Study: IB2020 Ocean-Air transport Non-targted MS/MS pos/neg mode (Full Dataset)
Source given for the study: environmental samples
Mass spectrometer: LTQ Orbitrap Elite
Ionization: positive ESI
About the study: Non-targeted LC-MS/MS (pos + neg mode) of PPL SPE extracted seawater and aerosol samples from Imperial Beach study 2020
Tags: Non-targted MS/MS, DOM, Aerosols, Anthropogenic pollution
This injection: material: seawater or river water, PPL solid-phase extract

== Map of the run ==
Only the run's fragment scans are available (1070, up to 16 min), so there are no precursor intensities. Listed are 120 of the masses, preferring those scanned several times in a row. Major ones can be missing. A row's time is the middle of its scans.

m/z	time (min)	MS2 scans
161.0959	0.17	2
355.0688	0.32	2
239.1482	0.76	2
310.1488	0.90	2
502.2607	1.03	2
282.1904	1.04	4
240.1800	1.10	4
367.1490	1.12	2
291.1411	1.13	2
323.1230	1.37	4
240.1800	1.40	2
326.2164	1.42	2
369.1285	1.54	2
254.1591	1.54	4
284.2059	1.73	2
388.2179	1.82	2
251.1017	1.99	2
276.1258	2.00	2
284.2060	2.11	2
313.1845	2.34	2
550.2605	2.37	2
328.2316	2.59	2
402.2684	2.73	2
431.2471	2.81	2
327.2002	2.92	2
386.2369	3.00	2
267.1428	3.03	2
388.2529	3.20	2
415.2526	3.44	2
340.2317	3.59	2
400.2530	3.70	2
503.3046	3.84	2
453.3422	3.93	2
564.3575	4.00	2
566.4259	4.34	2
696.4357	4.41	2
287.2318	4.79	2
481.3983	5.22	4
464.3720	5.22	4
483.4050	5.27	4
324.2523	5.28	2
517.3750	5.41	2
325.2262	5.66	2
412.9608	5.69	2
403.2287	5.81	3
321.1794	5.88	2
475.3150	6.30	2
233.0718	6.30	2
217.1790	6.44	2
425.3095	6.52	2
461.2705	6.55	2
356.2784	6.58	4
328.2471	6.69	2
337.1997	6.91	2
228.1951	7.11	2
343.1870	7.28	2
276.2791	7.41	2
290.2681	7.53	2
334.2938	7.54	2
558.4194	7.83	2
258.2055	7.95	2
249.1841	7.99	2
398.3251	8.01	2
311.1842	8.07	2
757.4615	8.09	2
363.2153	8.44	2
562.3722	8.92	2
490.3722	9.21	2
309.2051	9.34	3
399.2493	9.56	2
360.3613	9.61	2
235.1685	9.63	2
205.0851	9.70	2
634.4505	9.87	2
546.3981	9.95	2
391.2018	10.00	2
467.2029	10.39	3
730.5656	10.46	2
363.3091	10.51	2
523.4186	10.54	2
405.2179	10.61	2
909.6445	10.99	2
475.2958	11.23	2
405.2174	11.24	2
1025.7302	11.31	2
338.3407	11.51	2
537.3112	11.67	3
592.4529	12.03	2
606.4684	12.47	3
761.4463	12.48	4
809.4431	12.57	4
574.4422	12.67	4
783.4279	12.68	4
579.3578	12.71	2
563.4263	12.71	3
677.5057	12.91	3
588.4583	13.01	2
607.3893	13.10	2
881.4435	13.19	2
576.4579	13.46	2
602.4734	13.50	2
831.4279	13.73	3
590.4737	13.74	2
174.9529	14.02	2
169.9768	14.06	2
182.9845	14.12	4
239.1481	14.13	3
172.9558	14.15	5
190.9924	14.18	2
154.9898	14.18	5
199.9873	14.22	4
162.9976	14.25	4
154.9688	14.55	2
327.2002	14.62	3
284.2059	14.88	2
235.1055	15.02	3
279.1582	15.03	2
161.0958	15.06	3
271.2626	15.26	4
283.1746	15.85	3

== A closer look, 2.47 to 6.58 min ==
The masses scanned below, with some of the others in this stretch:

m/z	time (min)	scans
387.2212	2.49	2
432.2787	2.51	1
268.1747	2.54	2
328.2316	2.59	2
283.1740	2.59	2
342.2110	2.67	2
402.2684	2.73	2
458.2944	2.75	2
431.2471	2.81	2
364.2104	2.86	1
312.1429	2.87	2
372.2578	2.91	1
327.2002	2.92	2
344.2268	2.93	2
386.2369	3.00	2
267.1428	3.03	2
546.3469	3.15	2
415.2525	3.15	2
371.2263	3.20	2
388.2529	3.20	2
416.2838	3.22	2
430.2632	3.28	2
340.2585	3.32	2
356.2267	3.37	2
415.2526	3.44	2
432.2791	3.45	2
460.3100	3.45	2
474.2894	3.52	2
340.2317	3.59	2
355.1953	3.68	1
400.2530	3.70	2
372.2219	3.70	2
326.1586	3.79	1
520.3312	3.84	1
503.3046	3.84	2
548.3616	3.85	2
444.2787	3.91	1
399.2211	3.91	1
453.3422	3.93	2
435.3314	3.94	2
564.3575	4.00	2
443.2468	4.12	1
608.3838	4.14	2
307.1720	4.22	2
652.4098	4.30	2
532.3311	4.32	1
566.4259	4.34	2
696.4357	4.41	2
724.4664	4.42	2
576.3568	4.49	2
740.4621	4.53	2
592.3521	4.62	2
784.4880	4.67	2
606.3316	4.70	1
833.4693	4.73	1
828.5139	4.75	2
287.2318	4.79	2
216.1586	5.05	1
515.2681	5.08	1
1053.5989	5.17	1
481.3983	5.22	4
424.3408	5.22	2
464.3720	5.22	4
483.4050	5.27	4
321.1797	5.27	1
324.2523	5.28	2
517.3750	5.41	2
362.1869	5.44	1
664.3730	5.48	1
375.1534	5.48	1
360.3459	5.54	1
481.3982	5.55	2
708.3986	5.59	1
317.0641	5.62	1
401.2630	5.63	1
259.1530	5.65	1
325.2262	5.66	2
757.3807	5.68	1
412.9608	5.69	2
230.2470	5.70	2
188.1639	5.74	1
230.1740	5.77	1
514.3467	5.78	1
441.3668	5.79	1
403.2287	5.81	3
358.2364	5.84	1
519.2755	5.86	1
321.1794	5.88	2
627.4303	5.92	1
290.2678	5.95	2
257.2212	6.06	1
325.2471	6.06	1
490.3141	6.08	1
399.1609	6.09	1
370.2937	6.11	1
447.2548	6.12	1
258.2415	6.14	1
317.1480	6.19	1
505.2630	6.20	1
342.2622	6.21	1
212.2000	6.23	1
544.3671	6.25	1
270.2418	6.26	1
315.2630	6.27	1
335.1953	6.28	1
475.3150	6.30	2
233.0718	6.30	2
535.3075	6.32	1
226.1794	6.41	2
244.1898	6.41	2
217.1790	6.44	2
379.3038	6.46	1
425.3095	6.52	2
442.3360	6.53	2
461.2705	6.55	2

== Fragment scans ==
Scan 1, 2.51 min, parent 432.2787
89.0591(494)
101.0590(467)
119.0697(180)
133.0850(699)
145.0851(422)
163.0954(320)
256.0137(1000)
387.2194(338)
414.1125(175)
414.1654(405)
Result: C18H42NO10+; most likely C18H38O10 as [M+NH4]+. No structure assigned. A better scan would help confirm this. (p = 0.86).
Annotated peaks: m/z 387.2194 C16H35O10+; m/z 163.0954 C7H15O4+; m/z 145.0851 C7H13O3+; m/z 133.0850 C6H13O3+; m/z 119.0697 C5H11O3+; m/z 101.0590 C5H9O2+; m/z 89.0591 C4H9O2+

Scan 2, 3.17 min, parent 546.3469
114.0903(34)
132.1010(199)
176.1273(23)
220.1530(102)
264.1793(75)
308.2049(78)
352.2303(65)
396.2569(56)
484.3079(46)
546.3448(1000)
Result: C24H52NO12+; most likely C24H51NO12 as [M+H]+. No structure assigned. (p = 0.94).
Annotated peaks: m/z 546.3448 C24H52NO12+ precursor; m/z 484.3079 C22H46NO10+; m/z 396.2569 C18H38NO8+; m/z 352.2303 C16H34NO7+; m/z 308.2049 C14H30NO6+; m/z 264.1793 C12H26NO5+; m/z 220.1530 C10H22NO4+; m/z 176.1273 C8H18NO3+; m/z 132.1010 C6H14NO2+; m/z 114.0903 C6H12NO+

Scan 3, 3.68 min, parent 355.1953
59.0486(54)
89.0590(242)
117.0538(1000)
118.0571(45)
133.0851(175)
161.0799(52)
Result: Tentatively COC(=O)COCCOCCOCCOCCOCCOCCO (C15H30O9, [M+H]+). (p = 0.62). Class: Carboxylic acids and derivatives.
Annotated peaks: m/z 161.0799 C7H13O4+; m/z 133.0851 C6H13O3+; m/z 117.0538 C5H9O3+; m/z 89.0590 C4H9O2+; m/z 59.0486 C3H7O+
Possible structures for C15H30O9 [M+H]+ (probability): COC(=O)COCCOCCOCCOCCOCCOCCO, p=62%; something else, p=38%

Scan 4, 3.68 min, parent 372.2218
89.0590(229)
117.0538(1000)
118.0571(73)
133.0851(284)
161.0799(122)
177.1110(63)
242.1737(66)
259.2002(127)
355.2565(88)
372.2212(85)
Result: Elutes with scan 3, and together they fit one molecule, C15H30O9, as [M+H]+ there and [M+NH4]+ here. The ion is then C15H34NO9+.
Annotated peaks: m/z 372.2212 C15H34NO9+ precursor; m/z 242.1737 C13H24NO3+; m/z 177.1110 C8H17O4+; m/z 161.0799 C7H13O4+; m/z 133.0851 C6H13O3+; m/z 117.0538 C5H9O3+; m/z 89.0590 C4H9O2+
Possible structures for C15H30O9 [M+NH4]+ (probability): COC(=O)COCCOCCOCCOCCOCCOCCO, p=46%; O=C(O)CCOCCOCCOCCOCCOCCOCCO, p=22%; something else, p=32%

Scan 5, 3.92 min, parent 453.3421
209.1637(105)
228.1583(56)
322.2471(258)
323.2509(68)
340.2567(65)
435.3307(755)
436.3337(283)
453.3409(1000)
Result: Tentatively O=C1CCCCCNC(=O)CCCCCNC(=O)CCCCCNC(=O)CCCCCN1 (C24H44N4O4, [M+H]+). (p = 0.65).
Annotated peaks: m/z 453.3409 C24H45N4O4+ precursor; m/z 435.3307 C24H43N4O3+; m/z 340.2567 C18H34N3O3+; m/z 322.2471 C18H32N3O2+; m/z 228.1583 C12H22NO3+; m/z 209.1637 C12H21N2O+
Possible structures for C24H44N4O4 [M+H]+ (probability): O=C1CCCCCNC(=O)CCCCCNC(=O)CCCCCNC(=O)CCCCCN1, p=65%; something else, p=35%

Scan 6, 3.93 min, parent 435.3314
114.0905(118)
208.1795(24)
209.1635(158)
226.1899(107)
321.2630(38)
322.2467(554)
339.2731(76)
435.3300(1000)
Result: Elutes with scan 5, and the two masses fit one molecule, C24H44N4O4, as [M+H]+ there and [M+H-H2O]+ here. So this ion is probably C24H43N4O3+.
Annotated peaks: m/z 435.3300 C24H43N4O3+ precursor; m/z 339.2731 C18H35N4O2+; m/z 322.2467 C18H32N3O2+; m/z 321.2630 C18H33N4O+; m/z 226.1899 C12H24N3O+; m/z 209.1635 C12H21N2O+; m/z 208.1795 C12H22N3+; m/z 114.0905 C6H12NO+

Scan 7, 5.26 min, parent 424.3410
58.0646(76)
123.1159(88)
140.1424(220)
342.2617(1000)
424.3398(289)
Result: Ion formula C25H46NO4+; adduct and structure open. (p = 0.99).
Annotated peaks: m/z 424.3398 C25H46NO4+ precursor; m/z 342.2617 C19H36NO4+; m/z 140.1424 C9H18N+; m/z 123.1159 C9H15+; m/z 58.0646 C3H8N+

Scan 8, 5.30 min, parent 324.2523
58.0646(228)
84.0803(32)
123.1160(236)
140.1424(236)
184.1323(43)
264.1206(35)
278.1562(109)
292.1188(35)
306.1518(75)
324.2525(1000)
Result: Ion formula C19H34NO3+; adduct and structure open. This ion alone may not settle the call. (p = 0.92).
Annotated peaks: m/z 324.2525 C19H34NO3+ precursor; m/z 184.1323 C10H18NO2+; m/z 140.1424 C9H18N+; m/z 123.1160 C9H15+; m/z 84.0803 C5H10N+; m/z 58.0646 C3H8N+

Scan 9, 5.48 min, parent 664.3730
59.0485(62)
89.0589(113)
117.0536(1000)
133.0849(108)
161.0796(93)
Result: C28H58NO16+; most likely C28H54O16 as [M+NH4]+. No structure assigned. (p = 1.00). Class: Carboxylic acids and derivatives.
Annotated peaks: m/z 161.0796 C7H13O4+; m/z 133.0849 C6H13O3+; m/z 117.0536 C5H9O3+; m/z 89.0589 C4H9O2+; m/z 59.0485 C3H7O+
Possible structures for C28H54O16 [M+NH4]+ (probability): COC(=O)COCCOCCOCCOCCOCCOCCOCCOCCOCCOCCOCCOCC(=O)OC, p=46%; O=C(O)CCOCCOCCOCCOCCOCCOCCOCCOCCOCCOCCOCCOCCC(=O)O, p=20%; something else, p=34%

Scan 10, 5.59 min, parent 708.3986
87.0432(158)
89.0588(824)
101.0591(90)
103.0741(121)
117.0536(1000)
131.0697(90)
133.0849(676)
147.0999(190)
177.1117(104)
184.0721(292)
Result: [M+NH4]+ of C30H58O17; a weak lead is COC(=O)COCCOCCOCCOCCOCCOCCOCCOCCOCCOCCOCCOCCOCC(=O)OC or something close to it. (p = 0.52). Class: Carboxylic acids and derivatives.
Annotated peaks: m/z 177.1117 C8H17O4+; m/z 147.0999 C7H15O3+; m/z 133.0849 C6H13O3+; m/z 131.0697 C6H11O3+; m/z 117.0536 C5H9O3+; m/z 103.0741 C5H11O2+; m/z 101.0591 C5H9O2+; m/z 89.0588 C4H9O2+; m/z 87.0432 C4H7O2+
Possible structures for C30H58O17 [M+NH4]+ (probability): COC(=O)COCCOCCOCCOCCOCCOCCOCCOCCOCCOCCOCCOCCOCC(=O)OC, p=41%; O=C(O)CCOCCOCCOCCOCCOCCOCCOCCOCCOCCOCCOCCOCCOCCC(=O)O, p=30%; something else, p=29%

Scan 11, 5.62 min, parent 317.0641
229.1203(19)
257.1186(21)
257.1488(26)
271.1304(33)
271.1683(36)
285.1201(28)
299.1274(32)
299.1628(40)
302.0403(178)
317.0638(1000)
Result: Ion formula C16H13O7+; adduct and structure open.

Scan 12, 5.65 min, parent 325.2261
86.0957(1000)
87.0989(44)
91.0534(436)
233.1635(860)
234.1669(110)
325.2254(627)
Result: Ion formula C21H29N2O+; adduct and structure open. (p = 1.00). Class: Carboxylic acids and derivatives.
Annotated peaks: m/z 325.2254 C21H29N2O+ precursor; m/z 233.1635 C14H21N2O+; m/z 91.0534 C7H7+; m/z 86.0957 C5H12N+

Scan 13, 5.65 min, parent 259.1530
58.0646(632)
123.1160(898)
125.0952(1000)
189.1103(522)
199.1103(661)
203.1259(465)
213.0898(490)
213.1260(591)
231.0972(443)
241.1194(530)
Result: Ion formula C13H23O5+; adduct and structure open. A better scan would help confirm this.

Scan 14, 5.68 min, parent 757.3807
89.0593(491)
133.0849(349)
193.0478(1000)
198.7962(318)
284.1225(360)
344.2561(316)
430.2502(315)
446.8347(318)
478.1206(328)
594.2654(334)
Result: Ion formula C32H62NaO18+; adduct and structure open. This ion alone may not settle the call.

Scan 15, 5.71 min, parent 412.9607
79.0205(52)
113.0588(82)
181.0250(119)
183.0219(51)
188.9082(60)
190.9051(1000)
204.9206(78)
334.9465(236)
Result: Reads as inorganic or metal-containing ion. (p = 0.80)

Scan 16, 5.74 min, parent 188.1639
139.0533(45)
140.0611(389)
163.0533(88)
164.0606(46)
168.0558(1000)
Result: Ion formula C10H22NO2+; adduct and structure open. A better scan would help confirm this.

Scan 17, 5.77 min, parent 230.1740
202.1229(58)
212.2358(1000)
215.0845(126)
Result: Ion formula C12H24NO3+; adduct and structure open. A better scan would help confirm this.

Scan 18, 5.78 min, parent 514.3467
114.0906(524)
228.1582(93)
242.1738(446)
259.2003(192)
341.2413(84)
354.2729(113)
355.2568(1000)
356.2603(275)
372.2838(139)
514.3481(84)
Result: Likely COC(=O)CCCCCNC(=O)CCCCCNC(=O)CCCCCNC(=O)CCCCC(=O)OC (C26H47N3O7, [M+H]+). (p = 0.73). Class: Fatty Acyls.
Annotated peaks: m/z 514.3481 C26H48N3O7+ precursor; m/z 372.2838 C19H38N3O4+ from *NCCCCCC(=O)NCCCCCC(=O)NCCCCCC(=O)OC; m/z 355.2568 C19H35N2O4+ from *CCCCCC(=O)NCCCCCC(=O)NCCCCCC(=O)OC; m/z 354.2729 C19H36N3O3+; m/z 341.2413 C18H33N2O4+; m/z 259.2003 C13H27N2O3+ from *NCCCCCC(=O)NCCCCCC(=O)OC; m/z 242.1738 C13H24NO3+ from *CCCCCC(=O)NCCCCCC(=O)OC; m/z 228.1582 C12H22NO3+; m/z 114.0906 C6H12NO+
Possible structures for C26H47N3O7 [M+H]+ (probability): COC(=O)CCCCCNC(=O)CCCCCNC(=O)CCCCCNC(=O)CCCCC(=O)OC, p=73%; something else, p=27%

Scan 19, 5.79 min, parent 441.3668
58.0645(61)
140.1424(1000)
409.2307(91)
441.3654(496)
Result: C25H49N2O4+; most likely C25H48N2O4 as [M+H]+. No structure assigned. (p = 0.94).
Annotated peaks: m/z 441.3654 C25H49N2O4+ precursor; m/z 140.1424 C9H18N+; m/z 58.0645 C3H8N+

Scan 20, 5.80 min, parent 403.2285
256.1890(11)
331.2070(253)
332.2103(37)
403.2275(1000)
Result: Tentative composition C18H36NaO8+. (p = 0.54).
Annotated peaks: m/z 403.2275 C18H36NaO8+ precursor; m/z 331.2070 C15H32NaO6+

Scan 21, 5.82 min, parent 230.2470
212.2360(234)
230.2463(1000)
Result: C14H32NO+; most likely C14H31NO as [M+H]+. No structure assigned. (p = 0.78).
Annotated peaks: m/z 230.2463 C14H32NO+ precursor; m/z 212.2360 C14H30N+
Possible structures for C14H31NO [M+H]+ (probability): 12-(dimethylamino)dodecan-6-ol, CCCCCC(O)CCCCCCN(C)C, p=27%; 1-(dimethylamino)dodecan-2-ol, CCCCCCCCCCC(O)CN(C)C, p=9%; 14-aminotetradecan-1-ol, NCCCCCCCCCCCCCCO, p=6%; something else, p=58%

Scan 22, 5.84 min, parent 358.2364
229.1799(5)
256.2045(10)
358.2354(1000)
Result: Tentative composition C22H32NO3+. (p = 0.83).
Annotated peaks: m/z 358.2354 C22H32NO3+ precursor; m/z 256.2045 C18H26N+; m/z 229.1799 C16H23N+•

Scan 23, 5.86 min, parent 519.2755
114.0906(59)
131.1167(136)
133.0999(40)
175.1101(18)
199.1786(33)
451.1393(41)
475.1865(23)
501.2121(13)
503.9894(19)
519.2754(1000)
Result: Tentative composition C23H44NaO11+. This ion alone may not settle the call.

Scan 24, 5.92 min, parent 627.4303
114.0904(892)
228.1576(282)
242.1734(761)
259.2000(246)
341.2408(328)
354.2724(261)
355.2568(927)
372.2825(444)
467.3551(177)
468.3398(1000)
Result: Tentatively COC(=O)CCCCCNC(=O)CCCCCNC(=O)CCCCCNC(=O)CCCCCNC(=O)CCCCC(=O)OC (C32H58N4O8, [M+H]+). (p = 0.54). Class: Fatty Acyls.
Annotated peaks: m/z 468.3398 C25H46N3O5+; m/z 372.2825 C19H38N3O4+; m/z 355.2568 C19H35N2O4+; m/z 354.2724 C19H36N3O3+; m/z 341.2408 C18H33N2O4+; m/z 259.2000 C13H27N2O3+; m/z 242.1734 C13H24NO3+; m/z 228.1576 C12H22NO3+; m/z 114.0904 C6H12NO+
Possible structures for C32H58N4O8 [M+H]+ (probability): COC(=O)CCCCCNC(=O)CCCCCNC(=O)CCCCCNC(=O)CCCCCNC(=O)CCCCC(=O)OC, p=54%; something else, p=46%

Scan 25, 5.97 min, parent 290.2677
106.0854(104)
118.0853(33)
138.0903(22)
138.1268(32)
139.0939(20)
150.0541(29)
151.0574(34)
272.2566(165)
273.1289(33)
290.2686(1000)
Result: Tentative composition C16H36NO3+. (p = 0.59).
Annotated peaks: m/z 290.2686 C16H36NO3+ precursor; m/z 272.2566 C16H34NO2+; m/z 138.1268 C9H16N+; m/z 118.0853 C5H12NO2+; m/z 106.0854 C4H12NO2+

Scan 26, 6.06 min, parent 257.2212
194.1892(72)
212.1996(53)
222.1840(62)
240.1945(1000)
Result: Ion formula C14H29N2O2+; adduct and structure open. (p = 0.98).
Annotated peaks: m/z 240.1945 C14H26NO2+; m/z 222.1840 C14H24NO+; m/z 212.1996 C13H26NO+; m/z 194.1892 C13H24N+
Possible structures for C14H28N2O2 [M+H]+ (probability): tetradecanediamide, NC(=O)CCCCCCCCCCCCC(N)=O, p=24%; something else, p=76%

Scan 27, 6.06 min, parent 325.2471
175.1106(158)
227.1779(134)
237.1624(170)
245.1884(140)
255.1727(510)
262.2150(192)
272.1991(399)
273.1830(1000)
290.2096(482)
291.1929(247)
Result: Tentative composition C18H33N2O3+. The call may need more than this one scan.

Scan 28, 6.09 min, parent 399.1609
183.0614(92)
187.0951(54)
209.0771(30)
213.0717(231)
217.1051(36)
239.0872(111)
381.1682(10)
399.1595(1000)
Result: Tentative composition C17H28NaO9+. (p = 0.51).
Annotated peaks: m/z 399.1595 C17H28NaO9+ precursor; m/z 239.0872 C10H16NaO5+; m/z 217.1051 C10H17O5+; m/z 213.0717 C8H14NaO5+; m/z 209.0771 C9H14NaO4+; m/z 187.0951 C9H15O4+; m/z 183.0614 C7H12NaO4+

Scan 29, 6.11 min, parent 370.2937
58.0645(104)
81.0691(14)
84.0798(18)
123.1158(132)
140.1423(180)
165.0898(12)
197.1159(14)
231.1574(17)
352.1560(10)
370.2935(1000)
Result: Ion formula C21H40NO4+; adduct and structure open. (p = 1.00). Class: Fatty Acyls.
Annotated peaks: m/z 370.2935 C21H40NO4+ precursor; m/z 231.1574 C12H23O4+; m/z 197.1159 C11H17O3+; m/z 165.0898 C10H13O2+; m/z 140.1423 C9H18N+; m/z 123.1158 C9H15+; m/z 84.0798 C5H10N+; m/z 81.0691 C6H9+; m/z 58.0645 C3H8N+

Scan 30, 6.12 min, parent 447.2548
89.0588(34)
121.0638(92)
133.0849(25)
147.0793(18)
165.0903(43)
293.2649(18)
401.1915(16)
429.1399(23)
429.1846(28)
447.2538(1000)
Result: C20H40NaO9+; most likely C20H40O9 as [M+Na]+. No structure assigned. This ion alone may not settle the call. (p = 0.89).
Annotated peaks: m/z 447.2538 C20H40NaO9+ precursor; m/z 165.0903 C10H13O2+; m/z 147.0793 C10H11O+; m/z 133.0849 C6H13O3+; m/z 121.0638 C8H9O+; m/z 89.0588 C4H9O2+

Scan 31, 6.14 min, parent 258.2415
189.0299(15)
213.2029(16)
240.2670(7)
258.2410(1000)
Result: Tentative composition C15H32NO2+.

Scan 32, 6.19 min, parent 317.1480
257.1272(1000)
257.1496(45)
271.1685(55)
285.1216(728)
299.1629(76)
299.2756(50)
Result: C17H21N2O4+; most likely C17H20N2O4 as [M+H]+. No structure assigned. (p = 0.93).
Annotated peaks: m/z 285.1216 C16H17N2O3+; m/z 257.1272 C15H17N2O2+
Possible structures for C17H20N2O4 [M+H]+ (probability): C=CC1=C(C)C(=CC2=C(C)C(CCC(=O)OC)C(=O)N2)NC1=O (in silico), p=14%; CCC1=C(C=C2NC(=O)C(C=CC(=O)OC)=C2C)NC(=O)C1C (in silico), p=4%; something else, p=82%

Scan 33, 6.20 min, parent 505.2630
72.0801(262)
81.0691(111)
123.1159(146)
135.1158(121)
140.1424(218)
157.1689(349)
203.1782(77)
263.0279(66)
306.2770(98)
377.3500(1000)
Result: Small ions: 157.1689 C9H21N2+, 140.1424 C9H18N+, 135.1158 C10H15+, 123.1159 C9H15+, 81.0691 C6H9+, 72.0801 C4H10N+.

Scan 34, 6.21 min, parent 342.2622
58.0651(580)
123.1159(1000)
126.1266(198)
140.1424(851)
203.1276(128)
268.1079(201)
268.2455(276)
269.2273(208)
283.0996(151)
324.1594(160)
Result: Candidate ion formulas, none certain: C19H36NO4+, score 0.89. The first would be C19H35NO4 as [M+H]+. Assuming C19H36NO4+: assigned product ions: 140.1424 C9H18N+, 126.1266 C8H16N+, 123.1159 C9H15+, 58.0651 C3H8N+.

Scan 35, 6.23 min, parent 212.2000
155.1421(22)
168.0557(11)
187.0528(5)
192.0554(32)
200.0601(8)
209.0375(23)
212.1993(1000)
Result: Tentative composition C13H26NO+. Possibly formed in the source.

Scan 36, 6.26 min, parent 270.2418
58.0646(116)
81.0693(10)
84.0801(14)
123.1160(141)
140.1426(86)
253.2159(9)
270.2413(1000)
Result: C16H32NO2+; most likely C16H31NO2 as [M+H]+. No structure assigned. (p = 0.99).
Annotated peaks: m/z 270.2413 C16H32NO2+ precursor; m/z 140.1426 C9H18N+; m/z 123.1160 C9H15+; m/z 84.0801 C5H10N+; m/z 81.0693 C6H9+; m/z 58.0646 C3H8N+
Possible structures for C16H31NO2 [M+H]+ (probability): heptanoic acid (2,2,6,6-tetramethyl-4-piperidinyl) ester, CCCCCCC(=O)OC1CC(C)(C)NC(C)(C)C1, p=48%; something else, p=52%

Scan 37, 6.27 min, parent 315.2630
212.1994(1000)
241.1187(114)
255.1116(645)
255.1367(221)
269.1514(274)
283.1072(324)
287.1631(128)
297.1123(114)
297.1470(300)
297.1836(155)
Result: Tentative composition C17H35N2O3+. A better scan would help confirm this.

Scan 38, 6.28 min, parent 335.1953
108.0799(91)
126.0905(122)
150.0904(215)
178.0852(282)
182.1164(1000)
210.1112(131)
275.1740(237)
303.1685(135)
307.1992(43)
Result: C18H27N2O4+; most likely C18H26N2O4 as [M+H]+. No structure assigned. (p = 0.85).
Annotated peaks: m/z 307.1992 C17H27N2O3+; m/z 303.1685 C17H23N2O3+; m/z 275.1740 C16H23N2O2+; m/z 210.1112 C11H16NO3+; m/z 182.1164 C10H16NO2+; m/z 178.0852 C10H12NO2+; m/z 150.0904 C9H12NO+; m/z 126.0905 C7H12NO+; m/z 108.0799 C7H10N+

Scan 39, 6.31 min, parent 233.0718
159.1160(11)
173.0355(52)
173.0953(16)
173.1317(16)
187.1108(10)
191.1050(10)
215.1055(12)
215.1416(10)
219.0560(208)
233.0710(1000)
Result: Tentatively [methoxy(phenyl)phosphoryl]benzene, COP(=O)(c1ccccc1)c1ccccc1 (C13H13O2P, [M+H]+). (p = 0.64).
Annotated peaks: m/z 233.0710 C13H14O2P+ precursor; m/z 219.0560 C12H12O2P+
Possible structures for C13H13O2P [M+H]+ (probability): [methoxy(phenyl)phosphoryl]benzene, COP(=O)(c1ccccc1)c1ccccc1, p=64%; something else, p=36%

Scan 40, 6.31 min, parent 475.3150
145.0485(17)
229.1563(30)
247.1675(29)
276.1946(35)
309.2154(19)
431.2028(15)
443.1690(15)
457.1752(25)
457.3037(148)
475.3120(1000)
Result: Tentative composition C27H43N2O5+. (p = 0.86).
Annotated peaks: m/z 475.3120 C27H43N2O5+ precursor; m/z 457.3037 C27H41N2O4+; m/z 309.2154 C17H29N2O3+; m/z 276.1946 C17H26NO2+; m/z 247.1675 C16H23O2+; m/z 229.1563 C16H21O+; m/z 145.0485 C6H9O4+

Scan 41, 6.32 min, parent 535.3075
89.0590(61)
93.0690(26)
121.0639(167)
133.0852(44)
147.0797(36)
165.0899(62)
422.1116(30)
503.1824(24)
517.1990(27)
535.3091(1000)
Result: Small ions: 165.0899 C10H13O2+, 133.0852 C6H13O3+, 121.0639 C8H9O+, 93.0690 C7H9+, 89.0590 C4H9O2+. Possible markers: 133.0852 (polyethylene glycol unit), 89.0590 (polyethylene glycol unit). Candidate ion formulas, none certain: C30H47O6S+, score 0.20.

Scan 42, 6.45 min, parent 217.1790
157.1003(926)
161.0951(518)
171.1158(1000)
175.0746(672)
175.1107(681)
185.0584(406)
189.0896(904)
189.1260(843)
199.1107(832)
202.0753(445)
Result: No confident match or formula.

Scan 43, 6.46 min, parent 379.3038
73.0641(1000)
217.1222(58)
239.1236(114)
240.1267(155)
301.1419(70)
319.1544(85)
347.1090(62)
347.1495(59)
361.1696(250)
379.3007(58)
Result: Tentative composition C20H43O6+. (p = 0.61).
Annotated peaks: m/z 379.3007 C20H43O6+ precursor; m/z 73.0641 C4H9O+
Possible structures for C20H42O6 [M+H]+ (probability): 4-[4-[4-[4-(4-hydroxybutoxy)butoxy]butoxy]butoxy]butan-1-ol, OCCCCOCCCCOCCCCOCCCCOCCCCO, p=49%; something else, p=51%

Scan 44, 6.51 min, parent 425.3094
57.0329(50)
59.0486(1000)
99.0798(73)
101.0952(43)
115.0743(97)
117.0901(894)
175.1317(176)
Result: C21H44O8, seen as [M+H]+. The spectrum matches PPG (7), CC(O)COC(C)COC(C)COC(C)COC(C)COC(C)COC(C)CO (MSI level 2).
Annotated peaks: m/z 175.1317 C9H19O3+; m/z 117.0901 C6H13O2+; m/z 115.0743 C6H11O2+; m/z 99.0798 C6H11O+; m/z 59.0486 C3H7O+; m/z 57.0329 C3H5O+

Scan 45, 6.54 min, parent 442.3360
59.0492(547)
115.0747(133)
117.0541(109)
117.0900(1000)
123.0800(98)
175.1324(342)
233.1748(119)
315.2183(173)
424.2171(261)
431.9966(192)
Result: Comes out with scan 44, and the two masses fit one molecule, C21H44O8, as [M+H]+ there and [M+NH4]+ here. [M+NH4]+ of C21H44O8; probably PPG (7), CC(O)COC(C)COC(C)COC(C)COC(C)COC(C)COC(C)CO or a near isomer. (p = 0.84).
Annotated peaks: m/z 233.1748 C15H23NO+•; m/z 175.1324 C9H19O3+; m/z 123.0800 C8H11O+; m/z 117.0900 C6H13O2+; m/z 117.0541 C5H9O3+; m/z 115.0747 C6H11O2+; m/z 59.0492 C3H7O+
Possible structures for C21H44O8 [M+NH4]+ (probability): PPG (7), CC(O)COC(C)COC(C)COC(C)COC(C)COC(C)COC(C)CO, p=46%; CC(O)COCC(C)OCC(C)OCC(C)OCC(C)OCC(C)OCC(C)O, p=6%; something else, p=48%

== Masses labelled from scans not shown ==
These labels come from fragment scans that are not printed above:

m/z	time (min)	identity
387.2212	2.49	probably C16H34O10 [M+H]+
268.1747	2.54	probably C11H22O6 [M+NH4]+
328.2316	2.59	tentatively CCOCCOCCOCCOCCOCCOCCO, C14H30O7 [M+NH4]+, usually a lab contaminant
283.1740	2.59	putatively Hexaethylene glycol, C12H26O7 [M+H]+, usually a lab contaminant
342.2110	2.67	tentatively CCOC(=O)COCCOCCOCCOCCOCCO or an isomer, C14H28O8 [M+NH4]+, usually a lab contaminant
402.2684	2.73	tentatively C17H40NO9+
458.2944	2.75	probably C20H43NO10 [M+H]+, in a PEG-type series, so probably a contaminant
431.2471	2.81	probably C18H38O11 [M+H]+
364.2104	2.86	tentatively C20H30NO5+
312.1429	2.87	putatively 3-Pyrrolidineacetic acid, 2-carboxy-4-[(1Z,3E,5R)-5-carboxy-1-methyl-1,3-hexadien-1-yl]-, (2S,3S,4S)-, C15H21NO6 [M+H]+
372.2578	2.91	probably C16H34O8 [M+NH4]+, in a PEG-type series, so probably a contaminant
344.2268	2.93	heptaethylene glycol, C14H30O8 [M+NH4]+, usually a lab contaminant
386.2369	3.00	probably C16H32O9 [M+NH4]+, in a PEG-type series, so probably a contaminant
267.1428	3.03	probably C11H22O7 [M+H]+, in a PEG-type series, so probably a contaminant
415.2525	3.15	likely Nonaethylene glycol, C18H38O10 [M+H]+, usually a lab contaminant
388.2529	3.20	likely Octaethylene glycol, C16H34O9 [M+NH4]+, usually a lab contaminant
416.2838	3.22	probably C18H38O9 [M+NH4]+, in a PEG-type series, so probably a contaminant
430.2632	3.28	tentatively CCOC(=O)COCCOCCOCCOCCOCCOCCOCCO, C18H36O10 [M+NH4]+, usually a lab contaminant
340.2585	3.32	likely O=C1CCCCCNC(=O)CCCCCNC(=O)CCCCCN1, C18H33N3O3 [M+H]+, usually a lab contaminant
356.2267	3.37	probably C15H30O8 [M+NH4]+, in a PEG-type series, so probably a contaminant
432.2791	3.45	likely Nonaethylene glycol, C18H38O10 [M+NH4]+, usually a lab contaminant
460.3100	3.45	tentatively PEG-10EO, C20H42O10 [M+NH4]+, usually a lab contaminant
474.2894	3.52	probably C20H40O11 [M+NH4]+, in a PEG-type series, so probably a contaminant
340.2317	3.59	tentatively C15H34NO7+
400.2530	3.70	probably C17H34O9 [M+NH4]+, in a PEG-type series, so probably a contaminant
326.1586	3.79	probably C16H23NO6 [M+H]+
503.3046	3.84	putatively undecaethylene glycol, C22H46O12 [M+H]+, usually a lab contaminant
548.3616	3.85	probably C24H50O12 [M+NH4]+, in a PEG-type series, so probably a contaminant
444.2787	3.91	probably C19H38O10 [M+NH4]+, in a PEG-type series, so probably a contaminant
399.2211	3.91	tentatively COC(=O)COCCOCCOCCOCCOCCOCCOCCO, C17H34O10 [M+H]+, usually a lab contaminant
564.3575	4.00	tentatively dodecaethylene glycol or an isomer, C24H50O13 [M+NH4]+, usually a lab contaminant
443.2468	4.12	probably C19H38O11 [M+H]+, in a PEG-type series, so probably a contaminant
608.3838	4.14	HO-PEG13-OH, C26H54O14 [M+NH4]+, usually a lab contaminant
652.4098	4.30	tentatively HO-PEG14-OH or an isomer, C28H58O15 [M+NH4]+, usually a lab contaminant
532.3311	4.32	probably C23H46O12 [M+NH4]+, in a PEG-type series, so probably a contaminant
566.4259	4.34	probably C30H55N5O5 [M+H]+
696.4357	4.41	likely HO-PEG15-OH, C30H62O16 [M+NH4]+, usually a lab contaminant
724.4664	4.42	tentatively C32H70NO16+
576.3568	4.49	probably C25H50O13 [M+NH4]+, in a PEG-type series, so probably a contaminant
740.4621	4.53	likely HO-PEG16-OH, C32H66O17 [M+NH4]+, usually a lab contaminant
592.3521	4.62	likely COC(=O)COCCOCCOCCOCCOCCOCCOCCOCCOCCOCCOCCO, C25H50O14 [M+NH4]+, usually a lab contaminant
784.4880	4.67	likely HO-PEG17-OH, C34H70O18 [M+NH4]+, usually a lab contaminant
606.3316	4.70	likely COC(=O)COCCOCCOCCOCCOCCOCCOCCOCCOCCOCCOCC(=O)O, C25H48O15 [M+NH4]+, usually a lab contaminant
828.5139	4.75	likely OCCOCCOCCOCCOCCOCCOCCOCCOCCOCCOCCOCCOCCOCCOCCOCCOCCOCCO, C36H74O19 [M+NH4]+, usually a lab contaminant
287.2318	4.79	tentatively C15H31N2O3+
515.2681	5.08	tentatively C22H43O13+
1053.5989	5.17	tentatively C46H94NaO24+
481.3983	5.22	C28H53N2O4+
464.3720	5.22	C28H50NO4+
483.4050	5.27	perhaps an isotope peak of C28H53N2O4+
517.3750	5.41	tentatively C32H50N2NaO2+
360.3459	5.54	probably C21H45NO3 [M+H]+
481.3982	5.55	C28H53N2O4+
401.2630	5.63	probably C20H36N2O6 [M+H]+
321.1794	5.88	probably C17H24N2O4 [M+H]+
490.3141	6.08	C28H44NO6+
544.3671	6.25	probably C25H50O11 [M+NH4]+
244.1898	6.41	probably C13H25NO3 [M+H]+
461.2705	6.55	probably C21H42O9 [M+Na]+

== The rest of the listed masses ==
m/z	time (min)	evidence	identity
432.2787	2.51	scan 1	probably C18H38O10 [M+NH4]+, in a PEG-type series, so probably a contaminant
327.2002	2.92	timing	probably [M+H]+ of the molecule that gives 344.2268 (heptaethylene glycol), usually a lab contaminant
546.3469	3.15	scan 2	probably C24H51NO12 [M+H]+, in a PEG-type series, so probably a contaminant
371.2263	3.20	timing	probably [M+H]+ of the molecule that gives 388.2529 (likely Octaethylene glycol), usually a lab contaminant
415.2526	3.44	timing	probably [M+H]+ of the molecule that gives 432.2791 (likely Nonaethylene glycol), usually a lab contaminant
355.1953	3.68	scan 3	tentatively COC(=O)COCCOCCOCCOCCOCCOCCO, C15H30O9 [M+H]+, usually a lab contaminant
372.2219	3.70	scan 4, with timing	probably [M+NH4]+ of the molecule that gives 355.1953 (tentatively COC(=O)COCCOCCOCCOCCOCCOCCO), usually a lab contaminant
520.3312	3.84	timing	probably [M+NH4]+ of the molecule that gives 503.3046 (putatively undecaethylene glycol), usually a lab contaminant
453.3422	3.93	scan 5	tentatively O=C1CCCCCNC(=O)CCCCCNC(=O)CCCCCNC(=O)CCCCCN1, C24H44N4O4 [M+H]+, usually a lab contaminant
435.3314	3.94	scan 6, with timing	probably [M+H-H2O]+ of the molecule that gives 453.3422 (tentatively O=C1CCCCCNC(=O)CCCCCNC(=O)CCCCCNC(=O)CCCCCN1), usually a lab contaminant
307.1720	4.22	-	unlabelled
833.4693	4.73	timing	probably [M+Na]+ of the molecule that gives 828.5139 (C36H74O19), usually a lab contaminant
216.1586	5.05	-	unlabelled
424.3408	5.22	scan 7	C25H46NO4+
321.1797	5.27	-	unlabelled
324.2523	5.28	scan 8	probably C19H34NO3+
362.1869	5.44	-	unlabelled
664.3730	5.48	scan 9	probably C28H54O16 [M+NH4]+
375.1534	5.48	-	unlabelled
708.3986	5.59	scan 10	tentatively COC(=O)COCCOCCOCCOCCOCCOCCOCCOCCOCCOCCOCCOCCOCC(=O)OC or an isomer, C30H58O17 [M+NH4]+, usually a lab contaminant
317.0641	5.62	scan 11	probably C16H13O7+
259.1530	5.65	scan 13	probably C13H23O5+
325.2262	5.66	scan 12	C21H29N2O+
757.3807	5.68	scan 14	probably C32H62NaO18+
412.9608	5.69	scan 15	probably an inorganic or metal-containing ion
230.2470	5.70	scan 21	probably C14H31NO [M+H]+
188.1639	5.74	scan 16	probably C10H22NO2+
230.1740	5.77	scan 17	probably C12H24NO3+
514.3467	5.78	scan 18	likely COC(=O)CCCCCNC(=O)CCCCCNC(=O)CCCCCNC(=O)CCCCC(=O)OC, C26H47N3O7 [M+H]+, usually a lab contaminant
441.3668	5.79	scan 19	probably C25H48N2O4 [M+H]+
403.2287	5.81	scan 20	tentatively C18H36NaO8+
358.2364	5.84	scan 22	tentatively C22H32NO3+
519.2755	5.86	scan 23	tentatively C23H44NaO11+
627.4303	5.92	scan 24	tentatively COC(=O)CCCCCNC(=O)CCCCCNC(=O)CCCCCNC(=O)CCCCCNC(=O)CCCCC(=O)OC, C32H58N4O8 [M+H]+, usually a lab contaminant
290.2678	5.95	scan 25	tentatively C16H36NO3+
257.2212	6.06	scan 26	C14H29N2O2+
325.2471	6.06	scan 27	tentatively C18H33N2O3+
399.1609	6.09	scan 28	tentatively C17H28NaO9+
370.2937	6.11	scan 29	C21H40NO4+
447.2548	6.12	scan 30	probably C20H40O9 [M+Na]+
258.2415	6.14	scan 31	tentatively C15H32NO2+
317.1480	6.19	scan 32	probably C17H20N2O4 [M+H]+
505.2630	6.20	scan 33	unlabelled
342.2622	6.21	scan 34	unlabelled
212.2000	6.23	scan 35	tentatively C13H26NO+
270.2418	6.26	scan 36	probably C16H31NO2 [M+H]+
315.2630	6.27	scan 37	tentatively C17H35N2O3+
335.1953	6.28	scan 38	probably C18H26N2O4 [M+H]+
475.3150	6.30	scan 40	tentatively C27H43N2O5+
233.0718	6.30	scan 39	tentatively [methoxy(phenyl)phosphoryl]benzene, C13H13O2P [M+H]+, usually a lab contaminant
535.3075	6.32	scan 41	unlabelled
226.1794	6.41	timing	probably [M+H-H2O]+ of the molecule that gives 244.1898 (C13H25NO3)
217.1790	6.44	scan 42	unlabelled
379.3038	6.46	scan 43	tentatively C20H43O6+
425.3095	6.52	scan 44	putatively PPG (7), C21H44O8 [M+H]+, usually a lab contaminant
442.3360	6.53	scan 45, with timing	probably [M+NH4]+ of the molecule that gives 425.3095 (putatively PPG (7)), usually a lab contaminant

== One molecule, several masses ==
- At 2.93 min, 2 masses probably come from one molecule, heptaethylene glycol (C14H30O8), usually a lab contaminant: 344.2268 [M+NH4]+ and 327.2002 [M+H]+.
- At 3.20 min, 2 masses probably come from one molecule, likely Octaethylene glycol (C16H34O9), usually a lab contaminant: 388.2529 [M+NH4]+ and 371.2263 [M+H]+.
- At 3.45 min, 2 masses probably come from one molecule, likely Nonaethylene glycol (C18H38O10), usually a lab contaminant: 432.2791 [M+NH4]+ and 415.2526 [M+H]+.
- At 3.68 min, 2 masses probably come from one molecule, tentatively COC(=O)COCCOCCOCCOCCOCCOCCO (C15H30O9), usually a lab contaminant: 355.1953 [M+H]+ and 372.2219 [M+NH4]+.
- At 3.84 min, 2 masses probably come from one molecule, putatively undecaethylene glycol (C22H46O12), usually a lab contaminant: 503.3046 [M+H]+ and 520.3312 [M+NH4]+.
- At 3.93 min, 2 masses probably come from one molecule, tentatively O=C1CCCCCNC(=O)CCCCCNC(=O)CCCCCNC(=O)CCCCCN1 (C24H44N4O4), usually a lab contaminant: 453.3422 [M+H]+ and 435.3314 [M+H-H2O]+.
- At 4.75 min, 2 masses probably come from one molecule, likely OCCOCCOCCOCCOCCOCCOCCOCCOCCOCCOCCOCCOCCOCCOCCOCCOCCOCCO (C36H74O19), usually a lab contaminant: 828.5139 [M+NH4]+ and 833.4693 [M+Na]+.
- At 6.41 min, 2 masses probably come from one molecule, C13H25NO3: 244.1898 [M+H]+ and 226.1794 [M+H-H2O]+.
- At 6.52 min, 2 masses probably come from one molecule, putatively PPG (7) (C21H44O8), usually a lab contaminant: 425.3095 [M+H]+ and 442.3360 [M+NH4]+.